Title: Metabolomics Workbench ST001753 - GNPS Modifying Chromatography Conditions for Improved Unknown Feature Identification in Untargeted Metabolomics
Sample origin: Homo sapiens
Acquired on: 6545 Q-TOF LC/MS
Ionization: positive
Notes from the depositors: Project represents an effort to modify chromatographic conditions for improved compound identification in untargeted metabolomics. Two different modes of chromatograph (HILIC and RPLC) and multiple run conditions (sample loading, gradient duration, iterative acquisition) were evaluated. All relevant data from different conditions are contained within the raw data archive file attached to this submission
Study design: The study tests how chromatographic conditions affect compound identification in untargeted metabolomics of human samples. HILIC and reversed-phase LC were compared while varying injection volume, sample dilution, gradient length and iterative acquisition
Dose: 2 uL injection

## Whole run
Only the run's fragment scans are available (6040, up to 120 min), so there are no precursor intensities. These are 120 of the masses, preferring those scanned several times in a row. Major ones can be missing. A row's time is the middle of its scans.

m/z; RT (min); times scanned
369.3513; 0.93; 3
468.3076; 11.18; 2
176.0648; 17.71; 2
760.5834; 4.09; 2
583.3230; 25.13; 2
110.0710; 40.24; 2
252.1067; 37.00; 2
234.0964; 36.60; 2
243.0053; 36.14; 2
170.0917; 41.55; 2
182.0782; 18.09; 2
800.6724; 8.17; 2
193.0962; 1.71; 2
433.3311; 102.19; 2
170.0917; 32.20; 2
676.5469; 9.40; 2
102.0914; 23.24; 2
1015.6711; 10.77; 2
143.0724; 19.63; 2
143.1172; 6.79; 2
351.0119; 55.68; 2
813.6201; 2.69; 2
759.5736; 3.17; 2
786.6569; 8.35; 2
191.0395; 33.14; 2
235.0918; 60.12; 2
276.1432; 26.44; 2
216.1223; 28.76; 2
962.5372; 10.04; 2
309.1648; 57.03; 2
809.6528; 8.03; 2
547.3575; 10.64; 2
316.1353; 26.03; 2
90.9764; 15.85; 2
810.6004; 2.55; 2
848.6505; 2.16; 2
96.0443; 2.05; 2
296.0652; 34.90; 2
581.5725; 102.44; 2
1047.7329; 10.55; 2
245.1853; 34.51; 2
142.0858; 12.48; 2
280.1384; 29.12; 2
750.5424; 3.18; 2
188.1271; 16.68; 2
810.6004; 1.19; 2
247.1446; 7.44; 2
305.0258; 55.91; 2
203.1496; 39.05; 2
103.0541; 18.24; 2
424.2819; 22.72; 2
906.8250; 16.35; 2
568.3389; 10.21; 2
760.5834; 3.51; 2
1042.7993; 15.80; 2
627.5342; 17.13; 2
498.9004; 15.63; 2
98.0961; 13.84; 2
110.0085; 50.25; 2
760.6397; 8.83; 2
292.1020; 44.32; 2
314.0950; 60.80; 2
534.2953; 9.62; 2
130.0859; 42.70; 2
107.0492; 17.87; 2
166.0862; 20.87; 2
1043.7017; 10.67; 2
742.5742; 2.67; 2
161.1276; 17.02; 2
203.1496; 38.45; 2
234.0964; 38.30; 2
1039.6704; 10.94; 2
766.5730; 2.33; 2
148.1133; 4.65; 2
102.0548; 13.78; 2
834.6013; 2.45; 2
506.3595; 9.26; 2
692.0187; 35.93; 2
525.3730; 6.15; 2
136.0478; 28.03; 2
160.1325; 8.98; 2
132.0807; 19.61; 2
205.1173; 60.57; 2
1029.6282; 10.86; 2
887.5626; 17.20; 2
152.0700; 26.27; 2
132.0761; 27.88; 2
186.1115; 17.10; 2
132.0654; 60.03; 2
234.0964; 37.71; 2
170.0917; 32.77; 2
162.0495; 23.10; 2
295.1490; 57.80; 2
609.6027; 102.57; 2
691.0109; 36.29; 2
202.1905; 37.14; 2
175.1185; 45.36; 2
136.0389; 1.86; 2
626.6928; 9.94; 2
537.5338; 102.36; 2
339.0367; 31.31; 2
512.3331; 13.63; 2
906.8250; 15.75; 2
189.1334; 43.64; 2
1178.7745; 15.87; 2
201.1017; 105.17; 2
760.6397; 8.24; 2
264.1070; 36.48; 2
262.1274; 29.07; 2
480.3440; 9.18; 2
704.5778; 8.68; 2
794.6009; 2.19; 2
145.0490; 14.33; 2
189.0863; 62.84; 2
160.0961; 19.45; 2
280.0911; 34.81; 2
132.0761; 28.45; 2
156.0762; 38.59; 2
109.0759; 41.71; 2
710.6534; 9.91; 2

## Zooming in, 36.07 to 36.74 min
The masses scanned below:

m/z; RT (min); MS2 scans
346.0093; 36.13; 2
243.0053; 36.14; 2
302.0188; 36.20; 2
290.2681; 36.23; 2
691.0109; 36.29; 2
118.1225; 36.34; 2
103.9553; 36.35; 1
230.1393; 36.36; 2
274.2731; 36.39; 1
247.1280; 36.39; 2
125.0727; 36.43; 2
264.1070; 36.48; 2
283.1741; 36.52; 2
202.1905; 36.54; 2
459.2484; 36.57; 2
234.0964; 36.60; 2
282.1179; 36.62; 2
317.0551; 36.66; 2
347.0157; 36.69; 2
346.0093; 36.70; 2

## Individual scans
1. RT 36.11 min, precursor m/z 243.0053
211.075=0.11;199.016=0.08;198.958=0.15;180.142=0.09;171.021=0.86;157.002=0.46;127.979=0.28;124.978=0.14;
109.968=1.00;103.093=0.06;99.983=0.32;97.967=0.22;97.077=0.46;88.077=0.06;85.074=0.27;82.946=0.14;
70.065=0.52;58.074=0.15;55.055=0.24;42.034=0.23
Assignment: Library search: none. No confident formula. Low-mass fragments fit 42.034 C2H4N+.

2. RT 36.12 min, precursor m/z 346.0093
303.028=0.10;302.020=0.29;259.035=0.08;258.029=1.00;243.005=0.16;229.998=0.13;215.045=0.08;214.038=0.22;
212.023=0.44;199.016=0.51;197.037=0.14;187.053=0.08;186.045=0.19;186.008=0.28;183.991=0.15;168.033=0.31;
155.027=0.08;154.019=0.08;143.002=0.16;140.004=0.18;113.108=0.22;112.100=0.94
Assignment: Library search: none. No confident formula. Neutral losses: CO2 to 302.020. Low-mass fragments fit 113.108 C6H13N2+.

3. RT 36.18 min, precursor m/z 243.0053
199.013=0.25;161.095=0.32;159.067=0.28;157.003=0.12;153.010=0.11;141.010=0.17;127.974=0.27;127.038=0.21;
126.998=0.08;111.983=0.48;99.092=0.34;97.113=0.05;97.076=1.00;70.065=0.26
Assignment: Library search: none. No confident formula.

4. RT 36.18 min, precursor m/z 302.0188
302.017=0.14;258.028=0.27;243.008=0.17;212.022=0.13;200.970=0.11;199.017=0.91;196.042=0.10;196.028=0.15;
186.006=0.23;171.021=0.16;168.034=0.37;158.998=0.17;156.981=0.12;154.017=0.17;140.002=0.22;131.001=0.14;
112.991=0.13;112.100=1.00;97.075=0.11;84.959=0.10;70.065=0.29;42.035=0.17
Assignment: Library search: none. No confident formula. Neutral losses: CO2 to 258.028. Low-mass fragments fit 97.075 C5H9N2+, 70.065 C4H8N+. Often a marker: 70.065 (proline immonium); isomers are possible.

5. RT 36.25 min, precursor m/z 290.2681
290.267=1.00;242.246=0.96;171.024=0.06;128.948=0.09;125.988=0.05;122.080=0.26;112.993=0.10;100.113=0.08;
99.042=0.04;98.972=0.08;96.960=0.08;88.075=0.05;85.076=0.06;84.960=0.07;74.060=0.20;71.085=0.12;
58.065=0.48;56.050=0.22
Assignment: Ion C16H36NO3+, likely [M+H]+ of C16H35NO3; structure open. Estimated probability 0.74.
Structure candidates for C16H32O3 [M+NH4]+, most likely first:
- 16-hydroxypalmitic acid, O=C(O)CCCCCCCCCCCCCCCO 0.07
- hydroxyhexadecanoate, CCCCCCCCCCCCCCC(O)C(=O)O 0.04
- something else 0.89

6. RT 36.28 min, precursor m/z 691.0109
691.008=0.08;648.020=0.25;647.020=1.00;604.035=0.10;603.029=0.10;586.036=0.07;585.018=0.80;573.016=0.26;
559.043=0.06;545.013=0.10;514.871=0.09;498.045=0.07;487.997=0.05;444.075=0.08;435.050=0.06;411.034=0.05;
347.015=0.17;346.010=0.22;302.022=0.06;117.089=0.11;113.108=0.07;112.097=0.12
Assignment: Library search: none. No confident formula. Neutral losses: CO2 to 647.020. Low-mass fragments fit 113.108 C6H13N2+.

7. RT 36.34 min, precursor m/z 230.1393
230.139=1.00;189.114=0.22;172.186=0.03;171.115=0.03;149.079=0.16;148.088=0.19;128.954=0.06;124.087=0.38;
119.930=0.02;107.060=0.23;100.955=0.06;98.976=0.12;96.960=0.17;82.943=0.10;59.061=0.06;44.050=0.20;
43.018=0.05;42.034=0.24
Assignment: Tentative composition C12H16N5+. This spectrum alone may not be enough to confirm it. Estimated probability 0.79.

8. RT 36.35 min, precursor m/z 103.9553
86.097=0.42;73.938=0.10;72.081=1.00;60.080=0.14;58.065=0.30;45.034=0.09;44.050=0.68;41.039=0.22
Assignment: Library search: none. No confident formula.

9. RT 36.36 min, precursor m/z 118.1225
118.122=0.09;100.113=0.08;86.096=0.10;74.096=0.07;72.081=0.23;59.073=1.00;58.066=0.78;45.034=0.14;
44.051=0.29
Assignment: [M+H]+ of C6H15NO, probably N,N-Diethylethanolamine, CCN(CC)CCO. Estimated probability 0.80. Likely class: Organonitrogen compounds.
Structure candidates for C6H15NO [M+H]+, most likely first:
- N,N-Diethylethanolamine, CCN(CC)CCO 0.80
- something else 0.20

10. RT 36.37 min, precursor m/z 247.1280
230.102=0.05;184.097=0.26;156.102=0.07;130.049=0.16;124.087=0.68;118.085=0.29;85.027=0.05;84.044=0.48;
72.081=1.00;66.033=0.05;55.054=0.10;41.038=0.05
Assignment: Ion C10H19N2O5+, likely [M+H]+ of C10H18N2O5; structure open. Estimated probability 0.98. Likely class: Carboxylic acids and derivatives.
Structure candidates for C10H18N2O5 [M+H]+, most likely first:
- gamma-glutamylvaline, CC(C)C(NC(=O)CCC(N)C(=O)O)C(=O)O 0.46
- 2-amino-5-[[(1S)-1-carboxybutyl]amino]-5-oxopentanoic acid, CCCC(NC(=O)CCC(N)C(=O)O)C(=O)O 0.08
- H-glu-val-oh, CC(C)C(NC(=O)C(N)CCC(=O)O)C(=O)O 0.04
- something else 0.42

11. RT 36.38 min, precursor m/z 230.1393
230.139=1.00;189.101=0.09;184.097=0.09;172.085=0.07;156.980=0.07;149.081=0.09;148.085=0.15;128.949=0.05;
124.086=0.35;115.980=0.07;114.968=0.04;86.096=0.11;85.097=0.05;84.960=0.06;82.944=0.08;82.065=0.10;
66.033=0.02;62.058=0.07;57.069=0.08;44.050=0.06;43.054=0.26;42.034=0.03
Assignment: Tentative composition C12H16N5+. This spectrum alone may not be enough to confirm it. Estimated probability 0.72.

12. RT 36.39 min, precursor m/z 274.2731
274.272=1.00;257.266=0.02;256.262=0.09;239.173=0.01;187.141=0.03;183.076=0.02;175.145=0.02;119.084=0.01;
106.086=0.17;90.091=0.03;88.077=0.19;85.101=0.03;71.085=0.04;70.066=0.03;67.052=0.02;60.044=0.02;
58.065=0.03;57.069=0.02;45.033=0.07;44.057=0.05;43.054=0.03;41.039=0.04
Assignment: The ion is C16H36NO2+. Estimated probability 1.00. Likely class: Organonitrogen compounds.
Structure candidates, most likely first:
- Lauryldiethanolamine, CCCCCCCCCCCCN(CCO)CCO as [M+H]+ 0.48
- Palmitic acid, CCCCCCCCCCCCCCCC(=O)O as [M+NH4]+ 0.16
- something else 0.36

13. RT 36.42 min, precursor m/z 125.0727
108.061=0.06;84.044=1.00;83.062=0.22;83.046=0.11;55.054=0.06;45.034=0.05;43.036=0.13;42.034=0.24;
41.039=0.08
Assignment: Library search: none. No confident formula. Neutral losses: C2H2O to 83.062. Low-mass fragments fit 84.044 C4H6NO+, 42.034 C2H4N+, 41.039 C3H5+. Often a marker: 84.044 (glutamate or glutamine fragment); isomers are possible.

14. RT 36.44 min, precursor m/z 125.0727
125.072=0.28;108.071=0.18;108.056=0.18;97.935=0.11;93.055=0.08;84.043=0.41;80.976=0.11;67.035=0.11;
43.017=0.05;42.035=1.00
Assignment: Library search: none. No confident formula. Low-mass fragments fit 42.035 C2H4N+.

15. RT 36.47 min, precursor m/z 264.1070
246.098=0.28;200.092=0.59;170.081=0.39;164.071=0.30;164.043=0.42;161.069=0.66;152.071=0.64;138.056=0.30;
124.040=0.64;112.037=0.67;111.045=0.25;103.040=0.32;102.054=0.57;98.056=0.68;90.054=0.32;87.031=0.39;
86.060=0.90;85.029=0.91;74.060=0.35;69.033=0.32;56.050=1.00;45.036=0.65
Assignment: Tentative composition C10H18NO7+. Estimated probability 0.59.
Structure candidates for C10H17NO7 [M+H]+, most likely first:
- O=C(O)C1C(O)CCN1C1OC(CO)C(O)C1O 0.10
- something else 0.90

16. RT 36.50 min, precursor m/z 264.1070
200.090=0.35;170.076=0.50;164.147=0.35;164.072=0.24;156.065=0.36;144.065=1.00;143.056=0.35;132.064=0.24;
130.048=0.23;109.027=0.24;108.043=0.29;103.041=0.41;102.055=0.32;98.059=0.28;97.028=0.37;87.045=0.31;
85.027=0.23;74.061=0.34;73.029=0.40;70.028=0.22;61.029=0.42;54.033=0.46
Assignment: Tentative composition C10H18NO7+. Estimated probability 0.82.
Structure candidates for C10H17NO7 [M+H]+, most likely first:
- OCC1OC2ON3CC(O)C(O)C3C2C(O)C1O 0.15
- CC(=O)NC1C(OC(C)=O)OC(CO)C(O)C1O 0.05
- CC(=O)N(C(C)=O)C1C(O)C(O)OC(CO)C1O 0.04
- something else 0.76

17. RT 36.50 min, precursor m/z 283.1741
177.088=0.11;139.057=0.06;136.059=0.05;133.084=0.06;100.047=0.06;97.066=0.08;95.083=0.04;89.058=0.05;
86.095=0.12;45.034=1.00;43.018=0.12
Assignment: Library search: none. No confident formula. Low-mass fragments fit 97.066 C6H9O+, 45.034 C2H5O+, 43.018 C2H3O+.

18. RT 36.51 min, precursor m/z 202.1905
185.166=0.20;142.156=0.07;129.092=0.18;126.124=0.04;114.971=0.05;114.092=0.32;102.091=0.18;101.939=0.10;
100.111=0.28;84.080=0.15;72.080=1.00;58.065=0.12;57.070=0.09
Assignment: [M+H]+ of C10H23N3O, probably N-[4-(4-aminobutylamino)butyl]acetamide, CC(=O)NCCCCNCCCCN. Estimated probability 0.80. Likely class: Carboximidic acids and derivatives.
Structure candidates for C10H23N3O [M+H]+, most likely first:
- N-[4-(4-aminobutylamino)butyl]acetamide, CC(=O)NCCCCNCCCCN 0.80
- something else 0.20

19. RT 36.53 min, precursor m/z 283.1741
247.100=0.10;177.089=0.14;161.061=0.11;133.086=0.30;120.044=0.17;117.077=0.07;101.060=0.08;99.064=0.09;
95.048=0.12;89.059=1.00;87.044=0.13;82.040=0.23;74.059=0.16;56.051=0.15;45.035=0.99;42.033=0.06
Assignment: [M+H]+ of C12H26O7, probably Hexaethylene glycol, OCCOCCOCCOCCOCCOCCO. Estimated probability 0.70. Likely class: Organooxygen compounds. This scan alone may not settle the call.
Structure candidates for C12H26O7 [M+H]+, most likely first:
- Hexaethylene glycol, OCCOCCOCCOCCOCCOCCO 0.70
- something else 0.30

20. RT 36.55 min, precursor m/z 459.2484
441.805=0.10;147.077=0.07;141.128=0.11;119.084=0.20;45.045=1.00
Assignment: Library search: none. Formula candidates: C25H35N2O6+, score 0.16. Low-mass fragments fit 141.128 C9H17O+.

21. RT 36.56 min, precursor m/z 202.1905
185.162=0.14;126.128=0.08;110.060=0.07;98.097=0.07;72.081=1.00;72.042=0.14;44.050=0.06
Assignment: [M+H]+ of C10H23N3O, probably N-[4-(4-aminobutylamino)butyl]acetamide, CC(=O)NCCCCNCCCCN. Estimated probability 0.74. Likely class: Carboximidic acids and derivatives.
Structure candidates for C10H23N3O [M+H]+, most likely first:
- N-[4-(4-aminobutylamino)butyl]acetamide, CC(=O)NCCCCNCCCCN 0.74
- something else 0.26

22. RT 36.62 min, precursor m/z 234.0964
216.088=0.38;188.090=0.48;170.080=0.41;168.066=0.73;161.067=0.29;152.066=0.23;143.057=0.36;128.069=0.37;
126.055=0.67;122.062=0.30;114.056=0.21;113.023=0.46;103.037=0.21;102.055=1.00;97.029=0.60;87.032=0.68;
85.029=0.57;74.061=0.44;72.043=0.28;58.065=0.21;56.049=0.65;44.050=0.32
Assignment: The ion is C9H16NO6+. Estimated probability 0.99.
Structure candidates for C9H17NO7 [M+H-H2O]+, most likely first:
- N-(1-Deoxy-1-fructosyl)alanine, CC(NCC1(O)OC(CO)C(O)C1O)C(=O)O 0.08
- CC(NCC(=O)C(O)C(O)C(O)CO)C(=O)O 0.05
- something else 0.87

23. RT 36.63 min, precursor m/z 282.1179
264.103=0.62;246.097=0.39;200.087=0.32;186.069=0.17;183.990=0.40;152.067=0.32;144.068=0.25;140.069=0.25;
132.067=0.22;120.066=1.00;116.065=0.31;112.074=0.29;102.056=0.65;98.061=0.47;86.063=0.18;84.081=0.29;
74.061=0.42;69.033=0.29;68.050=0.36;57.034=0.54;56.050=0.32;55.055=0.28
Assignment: Tentative composition C10H20NO8+. Estimated probability 0.80. Likely class: Carboxylic acids and derivatives.

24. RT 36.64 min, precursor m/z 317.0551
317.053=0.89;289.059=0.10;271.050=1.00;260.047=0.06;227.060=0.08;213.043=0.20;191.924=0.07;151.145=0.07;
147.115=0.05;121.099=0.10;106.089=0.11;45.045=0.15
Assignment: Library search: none. Formula candidates: C10H13N4O6S+, score 0.23. Neutral losses: CH2O2 to 271.050.

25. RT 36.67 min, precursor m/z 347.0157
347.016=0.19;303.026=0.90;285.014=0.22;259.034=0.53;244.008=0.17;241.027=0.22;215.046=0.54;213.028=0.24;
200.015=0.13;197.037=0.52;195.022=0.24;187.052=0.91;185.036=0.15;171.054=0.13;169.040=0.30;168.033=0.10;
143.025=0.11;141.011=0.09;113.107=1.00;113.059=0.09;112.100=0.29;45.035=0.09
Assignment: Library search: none. No confident formula. Neutral losses: CO2 to 303.026. Low-mass fragments fit 113.107 C6H13N2+.

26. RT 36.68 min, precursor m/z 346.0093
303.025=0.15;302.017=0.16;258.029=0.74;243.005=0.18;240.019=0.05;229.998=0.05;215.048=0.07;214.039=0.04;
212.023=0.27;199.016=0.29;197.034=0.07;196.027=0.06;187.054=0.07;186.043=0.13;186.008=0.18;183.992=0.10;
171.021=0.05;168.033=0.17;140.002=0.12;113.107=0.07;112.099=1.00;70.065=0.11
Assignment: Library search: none. No confident formula. Low-mass fragments fit 113.107 C6H13N2+, 70.065 C4H8N+.

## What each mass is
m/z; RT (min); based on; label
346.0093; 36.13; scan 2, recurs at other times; unlabelled (perhaps background, or a peak's tail)
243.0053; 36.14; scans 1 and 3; unlabelled
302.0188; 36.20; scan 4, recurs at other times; unlabelled (perhaps background, or a peak's tail)
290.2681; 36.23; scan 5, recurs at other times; probably C16H35NO3 [M+H]+ (perhaps background, or a peak's tail)
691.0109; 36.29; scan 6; unlabelled
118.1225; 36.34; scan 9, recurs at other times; likely N,N-Diethylethanolamine, C6H15NO [M+H]+, usually a lab contaminant (perhaps background, or a peak's tail)
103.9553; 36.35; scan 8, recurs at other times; unlabelled (perhaps background, or a peak's tail)
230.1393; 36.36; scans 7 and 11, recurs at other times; tentatively C12H16N5+ (perhaps background, or a peak's tail)
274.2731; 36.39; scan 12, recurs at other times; C16H36NO2+ (perhaps background, or a peak's tail)
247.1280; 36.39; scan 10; probably C10H18N2O5 [M+H]+
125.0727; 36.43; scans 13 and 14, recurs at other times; unlabelled (perhaps background, or a peak's tail)
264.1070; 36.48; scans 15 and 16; tentatively C10H18NO7+
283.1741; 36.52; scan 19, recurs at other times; likely Hexaethylene glycol, C12H26O7 [M+H]+, usually a lab contaminant (perhaps background, or a peak's tail)
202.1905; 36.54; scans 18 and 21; likely N-[4-(4-aminobutylamino)butyl]acetamide, C10H23N3O [M+H]+
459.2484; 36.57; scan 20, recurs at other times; unlabelled (perhaps background, or a peak's tail)
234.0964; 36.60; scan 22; C9H16NO6+
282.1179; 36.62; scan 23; tentatively C10H20NO8+
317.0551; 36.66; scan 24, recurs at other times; unlabelled (perhaps background, or a peak's tail)
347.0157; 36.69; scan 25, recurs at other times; unlabelled (perhaps background, or a peak's tail)
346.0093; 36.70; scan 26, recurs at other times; unlabelled (perhaps background, or a peak's tail)